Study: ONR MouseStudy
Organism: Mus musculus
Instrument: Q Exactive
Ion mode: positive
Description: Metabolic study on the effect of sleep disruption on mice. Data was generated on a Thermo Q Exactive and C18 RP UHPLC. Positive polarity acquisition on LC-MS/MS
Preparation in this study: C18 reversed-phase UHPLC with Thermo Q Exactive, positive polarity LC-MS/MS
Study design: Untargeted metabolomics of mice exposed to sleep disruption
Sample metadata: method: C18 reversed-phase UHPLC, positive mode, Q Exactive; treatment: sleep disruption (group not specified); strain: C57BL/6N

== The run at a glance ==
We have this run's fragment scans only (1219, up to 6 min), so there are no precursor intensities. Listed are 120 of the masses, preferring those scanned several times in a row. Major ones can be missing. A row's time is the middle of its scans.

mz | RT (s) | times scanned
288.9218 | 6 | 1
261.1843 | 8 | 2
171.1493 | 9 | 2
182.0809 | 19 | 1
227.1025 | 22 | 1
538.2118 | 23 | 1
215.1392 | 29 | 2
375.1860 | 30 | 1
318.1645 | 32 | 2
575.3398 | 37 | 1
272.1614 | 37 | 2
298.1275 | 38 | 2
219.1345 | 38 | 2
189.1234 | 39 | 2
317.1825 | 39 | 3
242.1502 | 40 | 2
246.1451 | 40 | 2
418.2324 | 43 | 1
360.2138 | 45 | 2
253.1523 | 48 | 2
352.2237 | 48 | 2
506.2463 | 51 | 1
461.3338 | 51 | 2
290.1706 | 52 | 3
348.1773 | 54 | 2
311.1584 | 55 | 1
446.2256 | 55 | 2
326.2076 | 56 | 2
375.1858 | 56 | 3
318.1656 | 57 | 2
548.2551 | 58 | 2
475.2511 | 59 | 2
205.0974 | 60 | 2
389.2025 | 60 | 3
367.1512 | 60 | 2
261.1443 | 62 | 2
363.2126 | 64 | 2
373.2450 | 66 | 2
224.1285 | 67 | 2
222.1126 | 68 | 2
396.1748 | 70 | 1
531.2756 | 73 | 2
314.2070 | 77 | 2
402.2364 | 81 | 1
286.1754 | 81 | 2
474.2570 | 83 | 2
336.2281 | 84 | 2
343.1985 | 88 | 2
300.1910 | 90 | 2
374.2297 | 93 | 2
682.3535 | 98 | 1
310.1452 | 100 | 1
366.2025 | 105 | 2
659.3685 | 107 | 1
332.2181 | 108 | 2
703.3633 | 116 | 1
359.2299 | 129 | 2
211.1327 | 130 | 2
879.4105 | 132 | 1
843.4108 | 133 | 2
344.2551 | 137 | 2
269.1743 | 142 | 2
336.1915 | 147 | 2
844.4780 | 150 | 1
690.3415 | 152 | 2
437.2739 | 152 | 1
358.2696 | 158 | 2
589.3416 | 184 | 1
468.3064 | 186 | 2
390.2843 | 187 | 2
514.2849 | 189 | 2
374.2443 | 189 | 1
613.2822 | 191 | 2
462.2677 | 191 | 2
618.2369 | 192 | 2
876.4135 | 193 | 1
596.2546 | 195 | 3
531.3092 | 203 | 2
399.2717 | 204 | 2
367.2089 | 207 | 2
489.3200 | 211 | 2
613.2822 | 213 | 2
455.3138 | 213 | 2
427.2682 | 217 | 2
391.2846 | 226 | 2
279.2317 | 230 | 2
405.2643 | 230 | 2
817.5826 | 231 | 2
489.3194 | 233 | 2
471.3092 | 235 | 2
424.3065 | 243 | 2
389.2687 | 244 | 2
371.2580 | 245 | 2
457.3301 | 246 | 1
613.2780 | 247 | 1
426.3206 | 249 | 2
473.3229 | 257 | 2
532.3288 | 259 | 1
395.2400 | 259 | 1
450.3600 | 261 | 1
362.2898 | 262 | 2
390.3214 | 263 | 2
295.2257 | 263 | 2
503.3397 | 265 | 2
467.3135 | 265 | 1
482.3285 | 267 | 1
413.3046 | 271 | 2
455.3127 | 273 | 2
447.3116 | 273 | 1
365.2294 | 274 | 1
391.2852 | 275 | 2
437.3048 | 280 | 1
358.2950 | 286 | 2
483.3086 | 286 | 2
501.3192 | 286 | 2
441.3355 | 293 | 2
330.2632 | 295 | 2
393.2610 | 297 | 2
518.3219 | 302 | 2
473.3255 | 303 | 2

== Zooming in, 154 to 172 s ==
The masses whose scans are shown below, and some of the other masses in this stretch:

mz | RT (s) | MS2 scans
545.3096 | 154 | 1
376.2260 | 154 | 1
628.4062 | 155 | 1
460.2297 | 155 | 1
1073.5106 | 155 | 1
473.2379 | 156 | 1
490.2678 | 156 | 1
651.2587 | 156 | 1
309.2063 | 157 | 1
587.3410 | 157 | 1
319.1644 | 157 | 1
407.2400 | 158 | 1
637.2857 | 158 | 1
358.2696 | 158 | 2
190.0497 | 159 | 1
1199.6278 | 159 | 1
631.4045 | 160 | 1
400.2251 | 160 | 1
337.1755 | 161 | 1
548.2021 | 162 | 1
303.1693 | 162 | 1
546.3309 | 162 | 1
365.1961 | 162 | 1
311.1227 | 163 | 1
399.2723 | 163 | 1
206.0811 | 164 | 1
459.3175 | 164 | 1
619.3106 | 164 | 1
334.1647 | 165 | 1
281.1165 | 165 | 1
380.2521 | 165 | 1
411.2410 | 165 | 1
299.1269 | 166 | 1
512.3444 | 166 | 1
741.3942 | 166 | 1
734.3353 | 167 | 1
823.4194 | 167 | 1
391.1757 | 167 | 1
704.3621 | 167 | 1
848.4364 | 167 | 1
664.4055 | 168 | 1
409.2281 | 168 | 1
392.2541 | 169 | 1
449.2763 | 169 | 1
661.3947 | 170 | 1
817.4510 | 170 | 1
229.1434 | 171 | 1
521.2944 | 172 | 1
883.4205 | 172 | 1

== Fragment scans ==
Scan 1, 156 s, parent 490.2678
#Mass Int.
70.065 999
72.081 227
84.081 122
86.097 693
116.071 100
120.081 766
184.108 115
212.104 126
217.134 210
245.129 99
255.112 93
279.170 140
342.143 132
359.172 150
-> Likely formula C24H35N5O6 ([M+H]+, ion C24H36N5O6+).
Ranked candidates for C24H35N5O6 [M+H]+: CC(C)CC(NC(=O)C(Cc1ccccc1)NC(=O)C1CCCN1C(=O)C(N)CC(N)=O)C(=O)O (in silico): 0.08; CCC(C)C(NC(=O)C(Cc1ccccc1)NC(=O)C1CCCN1C(=O)C(N)CC(N)=O)C(=O)O (in silico): 0.06; other: 0.86
Annotated peaks: m/z 359.172 C18H23N4O4+; m/z 342.143 C18H20N3O4+; m/z 279.170 C15H23N2O3+; m/z 255.112 C15H15N2O2+; m/z 245.129 C14H17N2O2+; m/z 217.134 C13H17N2O+; m/z 212.104 C9H14N3O3+; m/z 184.108 C8H14N3O2+; m/z 120.081 C8H10N+; m/z 116.071 C5H10NO2+; m/z 86.097 C5H12N+; m/z 84.081 C5H10N+; m/z 72.081 C4H10N+; m/z 70.065 C4H8N+

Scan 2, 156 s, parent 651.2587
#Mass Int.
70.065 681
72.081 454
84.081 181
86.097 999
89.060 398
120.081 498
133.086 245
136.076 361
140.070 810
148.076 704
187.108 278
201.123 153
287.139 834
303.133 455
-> By mass alone: 120.081 C8H10N+, 89.060 C4H9O2+, 86.097 C5H12N+, 84.081 C5H10N+, 72.081 C4H10N+, 70.065 C4H8N+. Often a marker: 120.081 (phenylalanine immonium), 89.060 (polyethylene glycol unit), 86.097 (leucine or isoleucine immonium); isomers are possible.

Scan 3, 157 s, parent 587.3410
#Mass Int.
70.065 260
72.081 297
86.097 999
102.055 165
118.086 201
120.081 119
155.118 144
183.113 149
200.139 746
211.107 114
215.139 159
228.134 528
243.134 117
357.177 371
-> Likely formula C26H46N6O9 ([M+H]+, ion C26H47N6O9+).
Annotated peaks: m/z 357.177 C15H25N4O6+; m/z 228.134 C10H18N3O3+; m/z 215.139 C10H19N2O3+; m/z 211.107 C10H15N2O3+; m/z 200.139 C9H18N3O2+; m/z 183.113 C9H15N2O2+; m/z 155.118 C8H15N2O+; m/z 120.081 C8H10N+; m/z 118.086 C5H12NO2+; m/z 102.055 C4H8NO2+; m/z 86.097 C5H12N+; m/z 72.081 C4H10N+; m/z 70.065 C4H8N+

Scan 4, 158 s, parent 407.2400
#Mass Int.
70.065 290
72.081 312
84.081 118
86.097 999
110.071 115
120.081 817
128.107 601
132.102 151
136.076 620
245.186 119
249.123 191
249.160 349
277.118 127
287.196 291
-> By mass alone: 120.081 C8H10N+, 86.097 C5H12N+, 84.081 C5H10N+, 72.081 C4H10N+, 70.065 C4H8N+. Often a marker: 120.081 (phenylalanine immonium), 86.097 (leucine or isoleucine immonium), 70.065 (proline immonium); isomers are possible.

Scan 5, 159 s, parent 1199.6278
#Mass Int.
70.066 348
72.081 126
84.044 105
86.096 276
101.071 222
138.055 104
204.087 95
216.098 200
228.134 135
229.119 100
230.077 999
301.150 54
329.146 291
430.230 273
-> By mass alone: 138.055 C7H8NO2+, 101.071 C4H9N2O+, 86.096 C5H12N+, 84.044 C4H6NO+, 72.081 C4H10N+, 70.066 C4H8N+. Often a marker: 86.096 (leucine or isoleucine immonium), 70.066 (proline immonium); isomers are possible.

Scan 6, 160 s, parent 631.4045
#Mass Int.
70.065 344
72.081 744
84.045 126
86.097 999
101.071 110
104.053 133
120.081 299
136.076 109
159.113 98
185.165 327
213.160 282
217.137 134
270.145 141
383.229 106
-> Tentatively CC(C)CC(N)C(=O)NC(C(=O)NC(C(=O)NC(C(=O)NC(CO)C(=O)NC(CC(C)C)C(=O)O)C(C)C)C(C)O)C(C)C or a related isomer (C29H54N6O9, [M+H]+).
Annotated peaks: m/z 270.145 C12H20N3O4+; m/z 213.160 C11H21N2O2+; m/z 185.165 C10H21N2O+; m/z 159.113 C7H15N2O2+; m/z 136.076 C8H10NO+; m/z 120.081 C8H10N+; m/z 101.071 C4H9N2O+; m/z 86.097 C5H12N+; m/z 84.045 C4H6NO+; m/z 72.081 C4H10N+; m/z 70.065 C4H8N+

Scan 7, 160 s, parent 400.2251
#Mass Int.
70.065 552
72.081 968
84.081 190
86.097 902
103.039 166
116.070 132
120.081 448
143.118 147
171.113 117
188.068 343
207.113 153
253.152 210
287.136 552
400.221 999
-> By mass alone: 143.118 C7H15N2O+, 120.081 C8H10N+, 116.070 C5H10NO2+, 103.039 C4H7O3+, 86.097 C5H12N+, 84.081 C5H10N+, 72.081 C4H10N+, 70.065 C4H8N+. Often a marker: 120.081 (phenylalanine immonium), 86.097 (leucine or isoleucine immonium), 84.081 (lysine or pipecolate immonium); isomers are possible.

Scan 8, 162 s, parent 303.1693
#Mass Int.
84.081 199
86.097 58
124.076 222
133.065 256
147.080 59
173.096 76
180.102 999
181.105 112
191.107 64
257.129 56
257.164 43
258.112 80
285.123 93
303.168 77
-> Composition C17H23N2O3+; not identified further. A better scan would help confirm this.
Annotated peaks: m/z 303.168 C17H23N2O3+ precursor; m/z 258.112 C15H16NO3+ (loss of C2H7N); m/z 257.164 C16H21N2O+ (loss of CH2O2); m/z 257.129 C15H17N2O2+ (loss of C2H6O); m/z 191.107 C12H15O2+; m/z 180.102 C10H14NO2+; m/z 173.096 C12H13O+; m/z 147.080 C10H11O+; m/z 133.065 C9H9O+; m/z 124.076 C7H10NO+; m/z 86.097 C5H12N+; m/z 84.081 C5H10N+

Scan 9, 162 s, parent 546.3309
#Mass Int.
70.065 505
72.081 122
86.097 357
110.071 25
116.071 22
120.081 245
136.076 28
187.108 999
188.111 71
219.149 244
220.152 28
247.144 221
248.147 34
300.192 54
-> Likely formula C28H43N5O6 ([M+H]+, ion C28H44N5O6+).
Annotated peaks: m/z 300.192 C14H26N3O4+; m/z 247.144 C14H19N2O2+; m/z 219.149 C13H19N2O+; m/z 187.108 C8H15N2O3+; m/z 120.081 C8H10N+; m/z 86.097 C5H12N+; m/z 72.081 C4H10N+; m/z 70.065 C4H8N+

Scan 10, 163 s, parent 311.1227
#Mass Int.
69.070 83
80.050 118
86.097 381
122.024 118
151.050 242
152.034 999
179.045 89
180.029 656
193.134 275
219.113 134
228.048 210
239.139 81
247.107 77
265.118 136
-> Likely formula C14H18N2O6 ([M+H]+, ion C14H19N2O6+).
Annotated peaks: m/z 265.118 C13H17N2O4+ (loss of CH2O2); m/z 247.107 C13H15N2O3+ (loss of CH2O2 + H2O); m/z 239.139 C12H19N2O3+ (loss of C2O3); m/z 219.113 C12H15N2O2+ (loss of C2H4O4); m/z 193.134 C11H17N2O+; m/z 180.029 C8H6NO4+; m/z 179.045 C8H7N2O3+; m/z 152.034 C7H6NO3+; m/z 151.050 C7H7N2O2+; m/z 122.024 C6H4NO2+; m/z 86.097 C5H12N+; m/z 80.050 C5H6N+; m/z 69.070 C5H9+

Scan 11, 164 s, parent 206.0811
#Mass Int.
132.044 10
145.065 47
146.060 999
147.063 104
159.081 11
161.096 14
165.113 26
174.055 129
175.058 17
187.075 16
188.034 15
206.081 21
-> Likely formula C11H11NO3 ([M+H]+, ion C11H12NO3+).
Ranked candidates for C11H11NO3 [M+H]+: Methyl oxindole-3-acetate, COC(=O)CC1C(=O)Nc2ccccc21: 0.40; other: 0.60
Annotated peaks: m/z 206.081 C11H12NO3+ precursor; m/z 174.055 C10H8NO2+ (loss of CH4O); m/z 146.060 C9H8NO+ (loss of C2H4O2); m/z 145.065 C10H9O+ (loss of CH3NO2)

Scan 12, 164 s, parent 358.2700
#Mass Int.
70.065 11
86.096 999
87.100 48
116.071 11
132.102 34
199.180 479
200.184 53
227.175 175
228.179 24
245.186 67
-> Likely formula C18H35N3O4 ([M+H]+, ion C18H36N3O4+).
Ranked candidates for C18H35N3O4 [M+H]+: Leu-leu-leu, CC(C)CC(N)C(=O)NC(CC(C)C)C(=O)NC(CC(C)C)C(=O)O: 0.15; Ile-Ile-Ile, CCC(C)C(N)C(=O)NC(C(=O)NC(C(=O)O)C(C)CC)C(C)CC: 0.04; other: 0.81
Annotated peaks: m/z 245.186 C12H25N2O3+; m/z 227.175 C12H23N2O2+; m/z 199.180 C11H23N2O+; m/z 86.096 C5H12N+

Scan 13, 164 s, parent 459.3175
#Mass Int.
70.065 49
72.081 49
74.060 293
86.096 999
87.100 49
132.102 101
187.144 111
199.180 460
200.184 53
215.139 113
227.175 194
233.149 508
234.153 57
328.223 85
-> Likely formula C22H42N4O6 ([M+H]+, ion C22H43N4O6+). Likely class: Polypeptides.
Annotated peaks: m/z 328.223 C16H30N3O4+; m/z 233.149 C10H21N2O4+; m/z 227.175 C12H23N2O2+; m/z 215.139 C10H19N2O3+; m/z 199.180 C11H23N2O+; m/z 187.144 C9H19N2O2+; m/z 132.102 C6H14NO2+; m/z 86.096 C5H12N+; m/z 74.060 C3H8NO+; m/z 72.081 C4H10N+; m/z 70.065 C4H8N+

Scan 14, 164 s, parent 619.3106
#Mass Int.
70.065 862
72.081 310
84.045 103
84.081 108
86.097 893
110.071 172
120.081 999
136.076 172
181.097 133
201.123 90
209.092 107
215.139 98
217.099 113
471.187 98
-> Likely formula C29H42N6O9 ([M+H]+, ion C29H43N6O9+). Likely class: Polypeptides.
Annotated peaks: m/z 471.187 C23H27N4O7+; m/z 215.139 C10H19N2O3+; m/z 209.092 C10H13N2O3+; m/z 201.123 C9H17N2O3+; m/z 181.097 C9H13N2O2+; m/z 136.076 C8H10NO+; m/z 120.081 C8H10N+; m/z 110.071 C5H8N3+; m/z 86.097 C5H12N+; m/z 84.081 C5H10N+; m/z 84.045 C4H6NO+; m/z 72.081 C4H10N+; m/z 70.065 C4H8N+

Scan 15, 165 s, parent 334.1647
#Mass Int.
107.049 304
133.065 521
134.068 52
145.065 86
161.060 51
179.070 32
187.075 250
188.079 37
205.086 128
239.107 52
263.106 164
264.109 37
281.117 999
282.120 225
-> Likely formula C18H20O5 ([M+NH4]+, ion C18H24NO5+).
Annotated peaks: m/z 281.117 C18H17O3+ (loss of 2 H2O + NH3); m/z 263.106 C18H15O2+; m/z 239.107 C16H15O2+; m/z 205.086 C12H13O3+; m/z 187.075 C12H11O2+; m/z 161.060 C10H9O2+; m/z 145.065 C10H9O+; m/z 133.065 C9H9O+; m/z 107.049 C7H7O+

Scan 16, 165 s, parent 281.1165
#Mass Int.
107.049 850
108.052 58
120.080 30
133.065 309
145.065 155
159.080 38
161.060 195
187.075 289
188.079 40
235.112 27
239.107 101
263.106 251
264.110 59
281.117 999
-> Elutes with scan 15, and together they fit one molecule, C18H20O5, as [M+NH4]+ there and [M+H-2H2O]+ here. That would make the ion C18H17O3+.
Annotated peaks: m/z 281.117 C18H17O3+ precursor; m/z 263.106 C18H15O2+ (loss of H2O); m/z 239.107 C16H15O2+ (loss of C2H2O); m/z 187.075 C12H11O2+ (loss of C6H6O); m/z 161.060 C10H9O2+; m/z 159.080 C11H11O+; m/z 145.065 C10H9O+; m/z 133.065 C9H9O+; m/z 107.049 C7H7O+

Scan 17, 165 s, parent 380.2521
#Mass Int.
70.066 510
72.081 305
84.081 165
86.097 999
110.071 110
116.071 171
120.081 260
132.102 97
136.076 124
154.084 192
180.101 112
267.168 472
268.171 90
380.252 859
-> Likely formula C18H35N3O4 ([M+Na]+, ion C18H35N3NaO4+).
Annotated peaks: m/z 380.252 C18H35N3NaO4+ precursor; m/z 267.168 C12H24N2NaO3+; m/z 154.084 C6H13NNaO2+; m/z 136.076 C8H10NO+; m/z 132.102 C6H14NO2+; m/z 120.081 C8H10N+; m/z 116.071 C5H10NO2+; m/z 110.071 C5H8N3+; m/z 86.097 C5H12N+; m/z 84.081 C5H10N+; m/z 72.081 C4H10N+; m/z 70.066 C4H8N+

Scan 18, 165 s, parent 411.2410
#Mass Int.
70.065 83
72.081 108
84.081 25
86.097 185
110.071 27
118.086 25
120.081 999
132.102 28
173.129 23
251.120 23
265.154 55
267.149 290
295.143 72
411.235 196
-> By mass alone: 120.081 C8H10N+, 86.097 C5H12N+, 72.081 C4H10N+, 70.065 C4H8N+. Often a marker: 120.081 (phenylalanine immonium), 86.097 (leucine or isoleucine immonium); isomers are possible.

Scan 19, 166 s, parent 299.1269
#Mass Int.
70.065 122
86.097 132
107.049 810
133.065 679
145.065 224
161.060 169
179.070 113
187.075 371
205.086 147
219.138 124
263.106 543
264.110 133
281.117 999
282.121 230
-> Elutes with scan 15, and the two masses fit one molecule, C18H20O5, as [M+NH4]+ there and [M+H-H2O]+ here. Going by this scan only: Neutral losses: H2O to 281.117, 2 H2O to 263.106. By mass alone: 86.097 C5H12N+, 70.065 C4H8N+. Tentative formulas, best first: C13H20ClN4O2+, score 0.46.

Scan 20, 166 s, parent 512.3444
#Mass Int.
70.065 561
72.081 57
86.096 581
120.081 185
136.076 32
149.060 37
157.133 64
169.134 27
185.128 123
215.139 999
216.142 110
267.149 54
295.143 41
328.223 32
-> Best ion formula, uncertain: C25H46N5O6+.
Annotated peaks: m/z 267.149 C17H19N2O+; m/z 215.139 C10H19N2O3+; m/z 185.128 C9H17N2O2+; m/z 157.133 C8H17N2O+; m/z 120.081 C8H10N+; m/z 86.096 C5H12N+; m/z 72.081 C4H10N+; m/z 70.065 C4H8N+

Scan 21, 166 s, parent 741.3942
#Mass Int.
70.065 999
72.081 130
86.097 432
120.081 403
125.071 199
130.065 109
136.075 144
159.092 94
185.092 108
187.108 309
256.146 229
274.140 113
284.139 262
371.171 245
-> Likely formula C36H52N8O9 ([M+H]+, ion C36H53N8O9+). Likely class: Polypeptides.
Annotated peaks: m/z 284.139 C16H18N3O2+; m/z 187.108 C8H15N2O3+; m/z 185.092 C8H13N2O3+; m/z 159.092 C10H11N2+; m/z 136.075 C8H10NO+; m/z 130.065 C9H8N+; m/z 125.071 C6H9N2O+; m/z 120.081 C8H10N+; m/z 86.097 C5H12N+; m/z 72.081 C4H10N+; m/z 70.065 C4H8N+

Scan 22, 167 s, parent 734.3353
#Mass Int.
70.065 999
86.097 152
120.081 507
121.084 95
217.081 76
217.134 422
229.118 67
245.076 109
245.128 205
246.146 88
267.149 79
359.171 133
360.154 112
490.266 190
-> Likely formula C33H47N7O12 ([M+H]+, ion C33H48N7O12+). Likely class: Polypeptides.
Annotated peaks: m/z 267.149 C17H19N2O+; m/z 246.146 C11H16N7+; m/z 245.128 C14H17N2O2+; m/z 245.076 C9H13N2O6+; m/z 217.134 C13H17N2O+; m/z 217.081 C8H13N2O5+; m/z 120.081 C8H10N+; m/z 86.097 C5H12N+; m/z 70.065 C4H8N+

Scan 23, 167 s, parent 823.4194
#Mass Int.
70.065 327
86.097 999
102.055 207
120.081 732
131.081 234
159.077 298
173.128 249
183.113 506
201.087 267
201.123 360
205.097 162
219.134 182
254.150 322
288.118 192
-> Best ion formula, uncertain: C37H59N8O13+.
Annotated peaks: m/z 288.118 C11H18N3O6+; m/z 254.150 C12H20N3O3+; m/z 219.134 C9H19N2O4+; m/z 205.097 C11H13N2O2+; m/z 201.123 C9H17N2O3+; m/z 201.087 C8H13N2O4+; m/z 183.113 C9H15N2O2+; m/z 173.128 C8H17N2O2+; m/z 159.077 C6H11N2O3+; m/z 131.081 C5H11N2O2+; m/z 120.081 C8H10N+; m/z 102.055 C4H8NO2+; m/z 86.097 C5H12N+; m/z 70.065 C4H8N+

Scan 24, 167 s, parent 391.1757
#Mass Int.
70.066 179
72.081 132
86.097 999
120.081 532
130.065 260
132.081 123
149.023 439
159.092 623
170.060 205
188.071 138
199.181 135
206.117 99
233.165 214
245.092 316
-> C22H22N4O3, [M+H]+: H-trp-trp-oh or an isomer (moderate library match). NC(Cc1c[nH]c2ccccc12)C(=O)NC(Cc1c[nH]c2ccccc12)C(=O)O.
Annotated peaks: m/z 245.092 C13H13N2O3+; m/z 188.071 C11H10NO2+; m/z 170.060 C11H8NO+; m/z 159.092 C10H11N2+; m/z 149.023 C8H5O3+; m/z 132.081 C9H10N+; m/z 130.065 C9H8N+; m/z 120.081 C8H10N+; m/z 86.097 C5H12N+; m/z 72.081 C4H10N+; m/z 70.066 C4H8N+

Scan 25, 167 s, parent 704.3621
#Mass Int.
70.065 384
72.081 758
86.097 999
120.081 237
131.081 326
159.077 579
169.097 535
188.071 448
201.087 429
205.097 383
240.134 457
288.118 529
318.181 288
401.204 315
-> Likely formula C33H49N7O10 ([M+H]+, ion C33H50N7O10+).
Annotated peaks: m/z 401.204 C17H29N4O7+; m/z 318.181 C17H24N3O3+; m/z 288.118 C11H18N3O6+; m/z 240.134 C11H18N3O3+; m/z 205.097 C11H13N2O2+; m/z 201.087 C8H13N2O4+; m/z 188.071 C11H10NO2+; m/z 169.097 C8H13N2O2+; m/z 159.077 C6H11N2O3+; m/z 131.081 C5H11N2O2+; m/z 120.081 C8H10N+; m/z 86.097 C5H12N+; m/z 72.081 C4H10N+; m/z 70.065 C4H8N+

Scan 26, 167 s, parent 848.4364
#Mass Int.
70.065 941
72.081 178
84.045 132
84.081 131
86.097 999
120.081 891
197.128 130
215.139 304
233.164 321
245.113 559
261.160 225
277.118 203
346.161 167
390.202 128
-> Best ion formula, uncertain: C44H62N7O8S+.
Annotated peaks: m/z 277.118 C14H17N2O4+; m/z 261.160 C15H21N2O2+; m/z 245.113 C10H17N2O5+; m/z 233.164 C14H21N2O+; m/z 215.139 C10H19N2O3+; m/z 197.128 C10H17N2O2+; m/z 120.081 C8H10N+; m/z 86.097 C5H12N+; m/z 84.081 C5H10N+; m/z 84.045 C4H6NO+; m/z 72.081 C4H10N+; m/z 70.065 C4H8N+

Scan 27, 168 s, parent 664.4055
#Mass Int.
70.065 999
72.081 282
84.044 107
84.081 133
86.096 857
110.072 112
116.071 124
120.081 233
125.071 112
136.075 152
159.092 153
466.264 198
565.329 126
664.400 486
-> By mass alone: 159.092 C10H11N2+, 120.081 C8H10N+, 116.071 C5H10NO2+, 86.096 C5H12N+, 84.081 C5H10N+, 84.044 C4H6NO+, 72.081 C4H10N+, 70.065 C4H8N+. Often a marker: 159.092 (tryptophan immonium), 120.081 (phenylalanine immonium), 86.096 (leucine or isoleucine immonium); isomers are possible.

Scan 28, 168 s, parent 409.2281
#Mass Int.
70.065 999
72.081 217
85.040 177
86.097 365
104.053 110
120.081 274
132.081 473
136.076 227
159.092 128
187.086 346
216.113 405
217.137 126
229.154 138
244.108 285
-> By mass alone: 159.092 C10H11N2+, 132.081 C9H10N+, 120.081 C8H10N+, 86.097 C5H12N+, 85.040 C3H5N2O+, 72.081 C4H10N+, 70.065 C4H8N+. Often a marker: 120.081 (phenylalanine immonium), 86.097 (leucine or isoleucine immonium), 70.065 (proline immonium); isomers are possible.

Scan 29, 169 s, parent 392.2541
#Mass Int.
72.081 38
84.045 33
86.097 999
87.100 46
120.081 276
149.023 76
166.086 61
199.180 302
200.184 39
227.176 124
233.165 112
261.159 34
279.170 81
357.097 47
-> Likely formula C21H33N3O4 ([M+H]+, ion C21H34N3O4+). Likely class: Polypeptides.
Ranked candidates for C21H33N3O4 [M+H]+: Leu-Leu-Phe, CC(C)CC(N)C(=O)NC(CC(C)C)C(=O)NC(Cc1ccccc1)C(=O)O: 0.14; Ile-Leu-Phe, CCC(C)C(N)C(=O)NC(CC(C)C)C(=O)NC(Cc1ccccc1)C(=O)O: 0.05; Ile-Ile-Phe, CCC(C)C(N)C(=O)NC(C(=O)NC(Cc1ccccc1)C(=O)O)C(C)CC: 0.04; Leu-Ile-Phe, CCC(C)C(NC(=O)C(N)CC(C)C)C(=O)NC(Cc1ccccc1)C(=O)O: 0.03; other: 0.74
Annotated peaks: m/z 279.170 C15H23N2O3+; m/z 233.165 C14H21N2O+; m/z 227.176 C12H23N2O2+; m/z 199.180 C11H23N2O+; m/z 166.086 C9H12NO2+; m/z 149.023 C8H5O3+; m/z 120.081 C8H10N+; m/z 86.097 C5H12N+

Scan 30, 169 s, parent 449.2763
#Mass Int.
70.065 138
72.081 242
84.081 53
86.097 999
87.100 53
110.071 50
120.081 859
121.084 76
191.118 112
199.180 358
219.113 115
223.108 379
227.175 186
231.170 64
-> Likely formula C23H36N4O5 ([M+H]+, ion C23H37N4O5+). Likely class: Polypeptides.
Annotated peaks: m/z 231.170 C11H23N2O3+; m/z 227.175 C12H23N2O2+; m/z 223.108 C11H15N2O3+; m/z 219.113 C12H15N2O2+; m/z 199.180 C11H23N2O+; m/z 191.118 C11H15N2O+; m/z 120.081 C8H10N+; m/z 110.071 C5H8N3+; m/z 86.097 C5H12N+; m/z 84.081 C5H10N+; m/z 72.081 C4H10N+; m/z 70.065 C4H8N+

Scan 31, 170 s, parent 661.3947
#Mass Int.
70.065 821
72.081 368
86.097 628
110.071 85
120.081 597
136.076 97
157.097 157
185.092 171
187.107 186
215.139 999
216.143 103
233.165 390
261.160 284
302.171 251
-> Likely formula C33H52N6O8 ([M+H]+, ion C33H53N6O8+). Likely class: Polypeptides.
Ranked candidates for C33H52N6O8 [M+H]+: CC(C)CC(NC(=O)C(N)Cc1ccccc1)C(=O)NC(C(=O)NC(CO)C(=O)N1CCCC1C(=O)NC(C(=O)O)C(C)C)C(C)C (in silico): 0.14; other: 0.86
Annotated peaks: m/z 302.171 C13H24N3O5+; m/z 261.160 C15H21N2O2+; m/z 233.165 C14H21N2O+; m/z 215.139 C10H19N2O3+; m/z 187.107 C8H15N2O3+; m/z 185.092 C8H13N2O3+; m/z 157.097 C7H13N2O2+; m/z 136.076 C8H10NO+; m/z 120.081 C8H10N+; m/z 110.071 C5H8N3+; m/z 86.097 C5H12N+; m/z 72.081 C4H10N+; m/z 70.065 C4H8N+

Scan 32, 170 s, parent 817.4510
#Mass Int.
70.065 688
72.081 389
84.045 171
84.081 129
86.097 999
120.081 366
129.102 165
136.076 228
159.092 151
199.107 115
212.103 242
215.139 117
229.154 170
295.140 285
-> Best ion formula, uncertain: C39H61N8O11+.
Annotated peaks: m/z 229.154 C11H21N2O3+; m/z 215.139 C10H19N2O3+; m/z 212.103 C9H14N3O3+; m/z 199.107 C9H15N2O3+; m/z 159.092 C10H11N2+; m/z 136.076 C8H10NO+; m/z 129.102 C6H13N2O+; m/z 120.081 C8H10N+; m/z 86.097 C5H12N+; m/z 84.081 C5H10N+; m/z 84.045 C4H6NO+; m/z 72.081 C4H10N+; m/z 70.065 C4H8N+

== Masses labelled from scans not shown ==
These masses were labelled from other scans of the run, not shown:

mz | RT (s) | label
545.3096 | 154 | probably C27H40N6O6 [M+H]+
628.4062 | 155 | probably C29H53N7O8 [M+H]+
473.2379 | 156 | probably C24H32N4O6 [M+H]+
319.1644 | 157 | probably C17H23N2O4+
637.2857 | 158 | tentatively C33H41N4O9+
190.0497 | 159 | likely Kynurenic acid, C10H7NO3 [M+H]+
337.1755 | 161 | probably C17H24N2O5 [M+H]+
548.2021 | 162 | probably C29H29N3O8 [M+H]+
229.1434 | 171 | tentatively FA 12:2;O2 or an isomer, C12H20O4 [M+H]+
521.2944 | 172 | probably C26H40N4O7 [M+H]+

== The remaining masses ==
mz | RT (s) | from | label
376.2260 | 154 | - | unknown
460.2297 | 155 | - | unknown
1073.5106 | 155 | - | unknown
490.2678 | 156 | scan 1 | probably C24H35N5O6 [M+H]+
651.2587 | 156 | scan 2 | unknown
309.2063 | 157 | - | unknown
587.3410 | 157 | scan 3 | probably C26H46N6O9 [M+H]+
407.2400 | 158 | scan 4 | unknown
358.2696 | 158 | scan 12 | probably C18H35N3O4 [M+H]+
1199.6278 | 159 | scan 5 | unknown
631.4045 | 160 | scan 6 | tentatively CC(C)CC(N)C(=O)NC(C(=O)NC(C(=O)NC(C(=O)NC(CO)C(=O)NC(CC(C)C)C(=O)O)C(C)C)C(C)O)C(C)C or an isomer, C29H54N6O9 [M+H]+
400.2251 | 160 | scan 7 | unknown
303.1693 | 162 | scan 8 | probably C17H23N2O3+
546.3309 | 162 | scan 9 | probably C28H43N5O6 [M+H]+
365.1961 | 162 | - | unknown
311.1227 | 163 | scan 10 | probably C14H18N2O6 [M+H]+
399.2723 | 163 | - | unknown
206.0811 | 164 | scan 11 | probably C11H11NO3 [M+H]+
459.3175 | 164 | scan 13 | probably C22H42N4O6 [M+H]+
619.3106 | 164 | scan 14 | probably C29H42N6O9 [M+H]+
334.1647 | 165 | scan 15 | probably C18H20O5 [M+NH4]+
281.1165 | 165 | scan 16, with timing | probably [M+H-2H2O]+ of the molecule that gives 334.1647 (C18H20O5)
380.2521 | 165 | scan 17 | probably C18H35N3O4 [M+Na]+
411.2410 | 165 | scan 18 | unknown
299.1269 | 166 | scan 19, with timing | probably [M+H-H2O]+ of the molecule that gives 334.1647 (C18H20O5)
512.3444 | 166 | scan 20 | tentatively C25H46N5O6+
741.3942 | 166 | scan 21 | probably C36H52N8O9 [M+H]+
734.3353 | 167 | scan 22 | probably C33H47N7O12 [M+H]+
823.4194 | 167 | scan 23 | tentatively C37H59N8O13+
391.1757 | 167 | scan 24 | tentatively H-trp-trp-oh or an isomer, C22H22N4O3 [M+H]+
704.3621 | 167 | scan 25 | probably C33H49N7O10 [M+H]+
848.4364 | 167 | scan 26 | tentatively C44H62N7O8S+
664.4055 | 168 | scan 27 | unknown
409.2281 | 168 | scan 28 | unknown
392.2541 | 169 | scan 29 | probably C21H33N3O4 [M+H]+
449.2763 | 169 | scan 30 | probably C23H36N4O5 [M+H]+
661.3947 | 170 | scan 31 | probably C33H52N6O8 [M+H]+
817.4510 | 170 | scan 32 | tentatively C39H61N8O11+
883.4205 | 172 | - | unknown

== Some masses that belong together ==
- At 165 s, 3 masses probably come from one molecule, C18H20O5: 334.1647 [M+NH4]+, 299.1269 [M+H-H2O]+ and 281.1165 [M+H-2H2O]+.